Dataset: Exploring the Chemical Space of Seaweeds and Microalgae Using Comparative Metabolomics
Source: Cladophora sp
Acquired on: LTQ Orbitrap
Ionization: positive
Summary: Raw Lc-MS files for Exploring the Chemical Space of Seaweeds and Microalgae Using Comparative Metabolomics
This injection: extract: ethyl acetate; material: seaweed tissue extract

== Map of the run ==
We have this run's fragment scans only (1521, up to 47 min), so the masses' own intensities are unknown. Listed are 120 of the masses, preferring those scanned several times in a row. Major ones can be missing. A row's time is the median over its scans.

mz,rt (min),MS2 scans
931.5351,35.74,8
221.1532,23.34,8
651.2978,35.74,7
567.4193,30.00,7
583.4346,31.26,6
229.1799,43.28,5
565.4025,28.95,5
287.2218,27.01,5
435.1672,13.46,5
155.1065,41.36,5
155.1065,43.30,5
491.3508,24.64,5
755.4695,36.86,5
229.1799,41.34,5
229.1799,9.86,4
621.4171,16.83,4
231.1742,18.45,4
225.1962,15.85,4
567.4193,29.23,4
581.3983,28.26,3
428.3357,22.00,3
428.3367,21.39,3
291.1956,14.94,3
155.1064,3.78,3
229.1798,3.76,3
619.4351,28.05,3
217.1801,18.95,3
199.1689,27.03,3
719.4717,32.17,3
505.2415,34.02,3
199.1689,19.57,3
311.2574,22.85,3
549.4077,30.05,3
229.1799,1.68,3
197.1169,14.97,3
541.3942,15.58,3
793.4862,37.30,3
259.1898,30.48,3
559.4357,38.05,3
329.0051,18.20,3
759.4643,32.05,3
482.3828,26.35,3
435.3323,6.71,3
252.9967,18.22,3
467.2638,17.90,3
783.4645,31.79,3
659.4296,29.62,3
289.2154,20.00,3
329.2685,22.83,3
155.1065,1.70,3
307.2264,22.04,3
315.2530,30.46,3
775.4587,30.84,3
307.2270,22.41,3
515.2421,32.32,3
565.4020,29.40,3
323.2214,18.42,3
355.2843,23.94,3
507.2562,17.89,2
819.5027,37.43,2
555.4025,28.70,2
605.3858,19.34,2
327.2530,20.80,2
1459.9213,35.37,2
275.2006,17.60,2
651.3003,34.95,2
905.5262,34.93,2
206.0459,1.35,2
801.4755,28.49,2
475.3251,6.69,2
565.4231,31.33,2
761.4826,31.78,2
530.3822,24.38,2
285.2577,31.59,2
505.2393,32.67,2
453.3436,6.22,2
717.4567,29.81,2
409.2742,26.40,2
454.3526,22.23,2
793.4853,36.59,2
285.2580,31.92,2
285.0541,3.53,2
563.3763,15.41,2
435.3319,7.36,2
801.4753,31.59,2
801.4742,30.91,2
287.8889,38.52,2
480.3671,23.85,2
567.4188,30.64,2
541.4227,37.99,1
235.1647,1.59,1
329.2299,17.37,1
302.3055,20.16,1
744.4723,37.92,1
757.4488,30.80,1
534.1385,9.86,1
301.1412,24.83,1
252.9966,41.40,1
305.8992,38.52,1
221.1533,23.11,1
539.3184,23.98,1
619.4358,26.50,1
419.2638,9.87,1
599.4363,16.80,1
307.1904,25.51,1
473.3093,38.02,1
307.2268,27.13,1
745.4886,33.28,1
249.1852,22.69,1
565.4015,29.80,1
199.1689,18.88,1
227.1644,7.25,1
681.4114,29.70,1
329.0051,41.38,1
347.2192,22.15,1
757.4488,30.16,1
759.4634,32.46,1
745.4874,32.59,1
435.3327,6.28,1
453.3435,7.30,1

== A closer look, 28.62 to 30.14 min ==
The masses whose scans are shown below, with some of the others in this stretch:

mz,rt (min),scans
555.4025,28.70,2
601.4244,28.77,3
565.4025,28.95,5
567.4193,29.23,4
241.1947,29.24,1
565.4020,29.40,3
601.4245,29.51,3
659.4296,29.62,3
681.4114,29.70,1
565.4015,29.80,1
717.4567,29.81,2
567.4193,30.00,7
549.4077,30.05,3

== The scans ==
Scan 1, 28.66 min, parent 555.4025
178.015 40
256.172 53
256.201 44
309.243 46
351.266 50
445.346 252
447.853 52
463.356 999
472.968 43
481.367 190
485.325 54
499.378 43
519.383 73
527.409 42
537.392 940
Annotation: Tentative composition C33H56NaO5+. (p = 0.71).
Annotated peaks:
  351.266 = C23H36NaO+
  445.346 = C32H45O+
  481.367 = C32H49O3+
  499.378 = C32H51O4+
  527.409 = C32H56NaO4+ (loss of CO)
  537.392 = C33H54NaO4+ (loss of H2O)

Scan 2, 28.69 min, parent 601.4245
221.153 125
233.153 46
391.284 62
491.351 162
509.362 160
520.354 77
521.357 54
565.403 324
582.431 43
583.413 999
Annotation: Tentative composition C40H57O4+.

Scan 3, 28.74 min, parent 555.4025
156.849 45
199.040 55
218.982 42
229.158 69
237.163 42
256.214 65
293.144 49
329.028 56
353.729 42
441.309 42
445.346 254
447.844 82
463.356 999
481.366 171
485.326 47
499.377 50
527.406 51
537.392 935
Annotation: Tentative composition C33H56NaO5+. (p = 0.71).
Annotated peaks:
  237.163 = C18H21+
  445.346 = C32H45O+
  463.356 = C32H47O2+
  481.366 = C30H50NaO3+ (loss of C3H6O2)
  499.377 = C30H52NaO4+ (loss of C3H4O)
  527.406 = C32H56NaO4+ (loss of CO)
  537.392 = C33H54NaO4+ (loss of H2O)

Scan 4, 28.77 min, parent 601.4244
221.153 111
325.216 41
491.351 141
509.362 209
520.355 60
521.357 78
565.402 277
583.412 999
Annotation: Tentative composition C40H57O4+.

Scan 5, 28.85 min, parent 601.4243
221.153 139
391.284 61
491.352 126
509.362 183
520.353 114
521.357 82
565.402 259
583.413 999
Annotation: Tentative composition C40H57O4+.

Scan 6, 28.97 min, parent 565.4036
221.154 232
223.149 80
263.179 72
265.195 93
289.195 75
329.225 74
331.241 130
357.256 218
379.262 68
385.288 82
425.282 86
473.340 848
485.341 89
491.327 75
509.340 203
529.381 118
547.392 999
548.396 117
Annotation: Candidate ion formulas, none certain: C32H57N2O4S+ 0.31. Mass differences fit H2O to 547.392.

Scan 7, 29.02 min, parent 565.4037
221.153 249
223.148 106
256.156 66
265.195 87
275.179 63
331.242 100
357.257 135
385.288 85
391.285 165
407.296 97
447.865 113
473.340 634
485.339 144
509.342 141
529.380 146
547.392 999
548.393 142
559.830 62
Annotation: Formula only (level 4): C40H52O2, [M+H]+.
Annotated peaks:
  221.153 = C14H21O2+
  223.148 = C17H19+
  265.195 = C20H25+
  275.179 = C21H23+
  331.242 = C25H31+
  357.257 = C27H33+
  385.288 = C29H37+ (loss of C11H16O2)
  407.296 = C28H39O2+ (loss of C12H14)
  473.340 = C33H45O2+ (loss of C7H8)
  509.342 = C36H45O2+ (loss of C4H8)
  547.392 = C40H51O+ (loss of H2O)

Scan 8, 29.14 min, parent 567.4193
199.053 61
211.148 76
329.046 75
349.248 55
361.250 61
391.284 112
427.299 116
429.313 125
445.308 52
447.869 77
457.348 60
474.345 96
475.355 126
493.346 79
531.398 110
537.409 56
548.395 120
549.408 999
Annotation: C40H55O2+; most likely C40H54O2 as [M+H]+. No structure assigned. This scan alone may not settle the call. (p = 0.86).
Possible structures for C40H54O2 [M+H]+ (probability):
  0.14 CC(C#CC1=C(C)CC(O)CC1(C)C)=CC=CC(C)=CC=CC=C(C)C=CC=C(C)C#CC1C(C)CC(O)CC1(C)C
  0.86 something else
Annotated peaks:
  211.148 = C16H19+
  427.299 = C31H39O+ (loss of C9H16O)
  457.348 = C33H45O+ (loss of C7H10O)
  493.346 = C36H45O+ (loss of C4H10O)
  531.398 = C40H51+ (loss of 2 H2O)
  537.409 = C39H53O+ (loss of CH2O)
  549.408 = C40H53O+ (loss of H2O)

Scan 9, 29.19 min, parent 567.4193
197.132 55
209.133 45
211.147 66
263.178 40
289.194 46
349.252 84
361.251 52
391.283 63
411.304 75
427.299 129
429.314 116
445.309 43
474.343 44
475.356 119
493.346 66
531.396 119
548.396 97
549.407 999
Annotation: C40H55O2+; most likely C40H54O2 as [M+H]+. No structure assigned.

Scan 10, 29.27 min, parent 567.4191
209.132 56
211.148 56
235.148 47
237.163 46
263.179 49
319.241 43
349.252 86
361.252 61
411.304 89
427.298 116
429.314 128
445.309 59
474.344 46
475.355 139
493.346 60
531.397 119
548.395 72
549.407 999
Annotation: C40H55O2+; most likely C40H54O2 as [M+H]+. No structure assigned.

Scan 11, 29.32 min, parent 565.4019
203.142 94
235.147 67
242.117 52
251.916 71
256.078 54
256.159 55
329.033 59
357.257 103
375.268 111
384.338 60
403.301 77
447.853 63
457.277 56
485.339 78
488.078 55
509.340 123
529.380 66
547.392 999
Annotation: Mass differences fit H2O to 547.392, C4H8 to 509.340.

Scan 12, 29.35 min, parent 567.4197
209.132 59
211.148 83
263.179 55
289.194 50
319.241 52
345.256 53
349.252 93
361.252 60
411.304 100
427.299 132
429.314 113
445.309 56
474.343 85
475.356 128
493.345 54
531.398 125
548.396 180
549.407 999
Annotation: C40H55O2+; most likely C40H54O2 as [M+H]+. No structure assigned.

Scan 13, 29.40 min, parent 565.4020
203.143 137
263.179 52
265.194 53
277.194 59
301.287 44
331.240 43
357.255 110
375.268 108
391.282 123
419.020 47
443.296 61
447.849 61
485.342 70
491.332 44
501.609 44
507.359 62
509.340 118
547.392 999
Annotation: Candidate ion formulas, none certain: C38H54NaO2+ 0.13. Mass differences fit H2O to 547.392, C4H8 to 509.340.

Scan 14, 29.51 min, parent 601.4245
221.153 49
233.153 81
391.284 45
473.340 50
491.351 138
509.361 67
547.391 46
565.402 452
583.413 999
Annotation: Tentative composition C40H57O4+.

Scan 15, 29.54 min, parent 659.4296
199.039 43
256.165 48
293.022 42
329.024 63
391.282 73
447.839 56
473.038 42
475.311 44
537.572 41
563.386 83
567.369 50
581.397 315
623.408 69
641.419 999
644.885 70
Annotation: [M+H]+ of C42H58O6, probably Fucoxanthin, CC(=O)OC1CC(C)(C)C(=C=CC(C)=CC=CC(C)=CC=CC=C(C)C=CC=C(C)C(=O)CC23OC2(C)CC(O)CC3(C)C)C(C)(O)C1. (p = 0.89).
Possible structures for C42H58O6 [M+H]+ (probability):
  0.89 Fucoxanthin, CC(=O)OC1CC(C)(C)C(=C=CC(C)=CC=CC(C)=CC=CC=C(C)C=CC=C(C)C(=O)CC23OC2(C)CC(O)CC3(C)C)C(C)(O)C1
  0.11 something else
Annotated peaks:
  199.039 = C12H7O3+
  567.369 = C35H51O6+ (loss of C7H8)
  581.397 = C40H53O3+ (loss of C2H6O3)
  623.408 = C42H55O4+ (loss of 2 H2O)
  641.419 = C42H57O5+ (loss of H2O)

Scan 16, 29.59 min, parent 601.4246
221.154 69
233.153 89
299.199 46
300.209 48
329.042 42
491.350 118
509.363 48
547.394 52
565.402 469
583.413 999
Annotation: Tentative composition C40H57O4+.

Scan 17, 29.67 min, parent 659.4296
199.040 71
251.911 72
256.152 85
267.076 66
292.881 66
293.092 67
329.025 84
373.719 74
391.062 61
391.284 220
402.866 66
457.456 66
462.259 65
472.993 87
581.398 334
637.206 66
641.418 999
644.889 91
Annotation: [M+H]+ of C42H58O6; best candidate, uncertain: Fucoxanthin, CC(=O)OC1CC(C)(C)C(=C=CC(C)=CC=CC(C)=CC=CC=C(C)C=CC=C(C)C(=O)CC23OC2(C)CC(O)CC3(C)C)C(C)(O)C1. This scan alone may not settle the call. (p = 0.64).
Possible structures for C42H58O6 [M+H]+ (probability):
  0.64 Fucoxanthin, CC(=O)OC1CC(C)(C)C(=C=CC(C)=CC=CC(C)=CC=CC=C(C)C=CC=C(C)C(=O)CC23OC2(C)CC(O)CC3(C)C)C(C)(O)C1
  0.03 CC(=O)OC1CC(O)C(=C=C(C)C(C)=CC=CC(C)=CC=CC=C(C)C=CC=C(C)C(=O)CC23OC2(C)CC(O)CC3(C)C)C(C)(C)C1
  0.03 CC(=O)OC1CC(C)(C)C(=CCC(C)=CC=CC(C)=CC=CC=C(C)C=CC=C(C)C(=O)CC23OC2(C)CC(O)CC32CC2)C(C)(O)C1
  0.30 something else
Annotated peaks:
  391.284 = C24H39O4+
  581.398 = C40H53O3+ (loss of C2H6O3)
  641.418 = C42H57O5+ (loss of H2O)

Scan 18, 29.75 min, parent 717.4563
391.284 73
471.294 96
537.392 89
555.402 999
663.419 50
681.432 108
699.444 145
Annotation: Mass differences fit H2O to 699.444, C6H10O5 to 555.402.

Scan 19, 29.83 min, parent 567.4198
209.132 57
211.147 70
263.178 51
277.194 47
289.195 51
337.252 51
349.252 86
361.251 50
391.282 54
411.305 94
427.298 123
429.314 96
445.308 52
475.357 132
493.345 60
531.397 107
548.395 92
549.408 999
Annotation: The ion is C40H55O2+. (p = 0.92).
Annotated peaks:
  209.132 = C16H17+
  211.147 = C16H19+
  277.194 = C21H25+
  289.195 = C22H25+
  337.252 = C24H33O+
  349.252 = C25H33O+
  411.305 = C31H39+ (loss of C9H16O2)
  427.298 = C31H39O+ (loss of C9H16O)
  429.314 = C31H41O+ (loss of C9H14O)
  475.357 = C33H47O2+ (loss of C7H8)
  493.345 = C36H45O+ (loss of C4H10O)
  531.397 = C40H51+ (loss of 2 H2O)
  549.408 = C40H53O+ (loss of H2O)

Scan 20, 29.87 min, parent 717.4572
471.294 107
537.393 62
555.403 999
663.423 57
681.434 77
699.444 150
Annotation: Candidate ion formulas, none certain: C40H62N4NaO6+ 0.09. Mass differences fit C6H10O5 to 555.403.

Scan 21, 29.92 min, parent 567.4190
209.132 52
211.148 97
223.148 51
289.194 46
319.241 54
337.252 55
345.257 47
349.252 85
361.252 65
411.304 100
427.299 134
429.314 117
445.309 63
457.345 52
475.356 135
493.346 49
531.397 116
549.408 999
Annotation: C40H55O2+; most likely C40H54O2 as [M+H]+. No structure assigned. (p = 0.92).
Possible structures for C40H54O2 [M+H]+ (probability):
  0.11 CC(C#CC1=C(C)CC(O)CC1(C)C)=CC=CC(C)=CC=CC=C(C)C=CC=C(C)C#CC1C(C)CC(O)CC1(C)C
  0.89 something else
Annotated peaks:
  209.132 = C16H17+
  211.148 = C16H19+
  223.148 = C17H19+
  289.194 = C22H25+
  319.241 = C24H31+
  337.252 = C24H33O+
  345.257 = C26H33+
  349.252 = C25H33O+
  361.252 = C26H33O+
  411.304 = C31H39+ (loss of C9H16O2)
  427.299 = C31H39O+ (loss of C9H16O)
  429.314 = C31H41O+ (loss of C9H14O)
  445.309 = C31H41O2+ (loss of C9H14)
  475.356 = C33H47O2+ (loss of C7H8)
  493.346 = C36H45O+ (loss of C4H10O)
  531.397 = C40H51+ (loss of 2 H2O)
  549.408 = C40H53O+ (loss of H2O)

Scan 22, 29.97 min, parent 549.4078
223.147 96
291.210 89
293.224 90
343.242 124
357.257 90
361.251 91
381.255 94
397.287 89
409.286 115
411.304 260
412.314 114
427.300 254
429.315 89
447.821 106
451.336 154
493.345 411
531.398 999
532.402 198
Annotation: Appears at about the same time as scan 21, and together they fit one molecule, C40H54O2, as [M+H]+ there and [M+H-H2O]+ here. Going by this scan only: Mass differences fit H2O to 531.398, C4H8 to 493.345.

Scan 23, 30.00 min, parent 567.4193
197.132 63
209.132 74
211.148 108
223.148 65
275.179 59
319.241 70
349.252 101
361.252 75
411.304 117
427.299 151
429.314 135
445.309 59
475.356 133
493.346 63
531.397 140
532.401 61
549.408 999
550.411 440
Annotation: C40H55O2+; most likely C40H54O2 as [M+H]+. No structure assigned. (p = 0.92).
Possible structures for C40H54O2 [M+H]+ (probability):
  0.11 CC(C#CC1=C(C)CC(O)CC1(C)C)=CC=CC(C)=CC=CC=C(C)C=CC=C(C)C#CC1C(C)CC(O)CC1(C)C
  0.89 something else
Annotated peaks:
  197.132 = C15H17+
  209.132 = C16H17+
  211.148 = C16H19+
  223.148 = C17H19+
  275.179 = C21H23+
  319.241 = C24H31+
  349.252 = C25H33O+
  361.252 = C26H33O+
  411.304 = C31H39+ (loss of C9H16O2)
  427.299 = C31H39O+ (loss of C9H16O)
  429.314 = C31H41O+ (loss of C9H14O)
  445.309 = C31H41O2+ (loss of C9H14)
  493.346 = C36H45O+ (loss of C4H10O)
  531.397 = C40H51+ (loss of 2 H2O)
  549.408 = C40H53O+ (loss of H2O)

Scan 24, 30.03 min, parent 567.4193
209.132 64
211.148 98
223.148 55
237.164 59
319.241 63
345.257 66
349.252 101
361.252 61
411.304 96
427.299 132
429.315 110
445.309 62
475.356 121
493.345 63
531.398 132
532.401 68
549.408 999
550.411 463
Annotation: C40H55O2+; most likely C40H54O2 as [M+H]+. No structure assigned. (p = 0.92).
Possible structures for C40H54O2 [M+H]+ (probability):
  0.11 CC(C#CC1=C(C)CC(O)CC1(C)C)=CC=CC(C)=CC=CC=C(C)C=CC=C(C)C#CC1C(C)CC(O)CC1(C)C
  0.89 something else
Annotated peaks:
  209.132 = C16H17+
  211.148 = C16H19+
  223.148 = C17H19+
  237.164 = C18H21+
  319.241 = C24H31+
  345.257 = C26H33+
  349.252 = C25H33O+
  361.252 = C26H33O+
  411.304 = C31H39+ (loss of C9H16O2)
  427.299 = C31H39O+ (loss of C9H16O)
  429.315 = C31H41O+ (loss of C9H14O)
  445.309 = C31H41O2+ (loss of C9H14)
  475.356 = C33H47O2+ (loss of C7H8)
  493.345 = C36H45O+ (loss of C4H10O)
  531.398 = C40H51+ (loss of 2 H2O)
  549.408 = C40H53O+ (loss of H2O)

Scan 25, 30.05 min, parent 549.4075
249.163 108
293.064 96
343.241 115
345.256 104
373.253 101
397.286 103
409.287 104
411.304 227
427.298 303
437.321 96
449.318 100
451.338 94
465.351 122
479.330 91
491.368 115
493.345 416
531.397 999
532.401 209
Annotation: Elutes with scan 21, and together they fit one molecule, C40H54O2, as [M+H]+ there and [M+H-H2O]+ here. Without that clue: Mass differences fit H2O to 531.397, C4H8 to 493.345.

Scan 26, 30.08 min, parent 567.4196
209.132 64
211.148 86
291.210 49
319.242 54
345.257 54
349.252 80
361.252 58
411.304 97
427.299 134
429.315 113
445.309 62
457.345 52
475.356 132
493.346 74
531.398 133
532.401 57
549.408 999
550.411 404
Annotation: C40H55O2+; most likely C40H54O2 as [M+H]+. No structure assigned. (p = 0.92). Likely class: Prenol lipids.
Possible structures for C40H54O2 [M+H]+ (probability):
  0.11 CC(C#CC1=C(C)CC(O)CC1(C)C)=CC=CC(C)=CC=CC=C(C)C=CC=C(C)C#CC1C(C)CC(O)CC1(C)C
  0.89 something else
Annotated peaks:
  209.132 = C16H17+
  211.148 = C16H19+
  291.210 = C22H27+
  319.242 = C24H31+
  345.257 = C26H33+
  349.252 = C25H33O+
  361.252 = C26H33O+
  411.304 = C31H39+ (loss of C9H16O2)
  427.299 = C31H39O+ (loss of C9H16O)
  429.315 = C31H41O+ (loss of C9H14O)
  445.309 = C31H41O2+ (loss of C9H14)
  457.345 = C33H45O+ (loss of C7H10O)
  475.356 = C33H47O2+ (loss of C7H8)
  493.346 = C36H45O+ (loss of C4H10O)
  531.398 = C40H51+ (loss of 2 H2O)
  549.408 = C40H53O+ (loss of H2O)

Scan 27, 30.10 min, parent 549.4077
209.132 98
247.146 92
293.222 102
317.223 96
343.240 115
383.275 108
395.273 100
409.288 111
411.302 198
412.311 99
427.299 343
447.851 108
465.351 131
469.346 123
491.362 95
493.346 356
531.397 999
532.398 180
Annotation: Comes out with scan 21, and the two masses fit one molecule, C40H54O2, as [M+H]+ there and [M+H-H2O]+ here. From this scan alone: Mass differences fit H2O to 531.397, C4H8 to 493.346.

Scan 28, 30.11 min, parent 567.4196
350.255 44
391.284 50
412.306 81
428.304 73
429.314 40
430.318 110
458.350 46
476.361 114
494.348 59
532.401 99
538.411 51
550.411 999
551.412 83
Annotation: The ion is C40H55O2+. This scan alone may not settle the call. Much of the strong signal is not assigned to this ion.

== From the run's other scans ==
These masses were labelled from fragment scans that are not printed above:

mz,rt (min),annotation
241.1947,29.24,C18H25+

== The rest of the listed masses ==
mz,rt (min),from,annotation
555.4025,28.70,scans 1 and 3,tentatively C33H56NaO5+
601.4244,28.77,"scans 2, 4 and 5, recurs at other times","tentatively C40H57O4+ (perhaps background, or a peak's tail)"
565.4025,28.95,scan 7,probably C40H52O2 [M+H]+
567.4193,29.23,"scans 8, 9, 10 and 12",probably C40H54O2 [M+H]+
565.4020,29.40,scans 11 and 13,not assigned
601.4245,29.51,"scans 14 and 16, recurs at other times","tentatively C40H57O4+ (perhaps background, or a peak's tail)"
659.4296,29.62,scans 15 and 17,"likely Fucoxanthin, C42H58O6 [M+H]+"
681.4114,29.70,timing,probably [M+Na]+ of the molecule that gives 659.4296 (likely Fucoxanthin)
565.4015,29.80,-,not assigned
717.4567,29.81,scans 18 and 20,not assigned
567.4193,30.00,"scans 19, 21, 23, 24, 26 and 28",probably C40H54O2 [M+H]+
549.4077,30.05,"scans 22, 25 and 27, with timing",probably [M+H-H2O]+ of the molecule that gives 567.4193 (C40H54O2)

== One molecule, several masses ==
- At 29.62 min, 2 masses probably come from one molecule, likely Fucoxanthin (C42H58O6): 659.4296 [M+H]+ and 681.4114 [M+Na]+.
- At 30.00 min, 2 masses probably come from one molecule, C40H54O2: 567.4193 [M+H]+ and 549.4077 [M+H-H2O]+.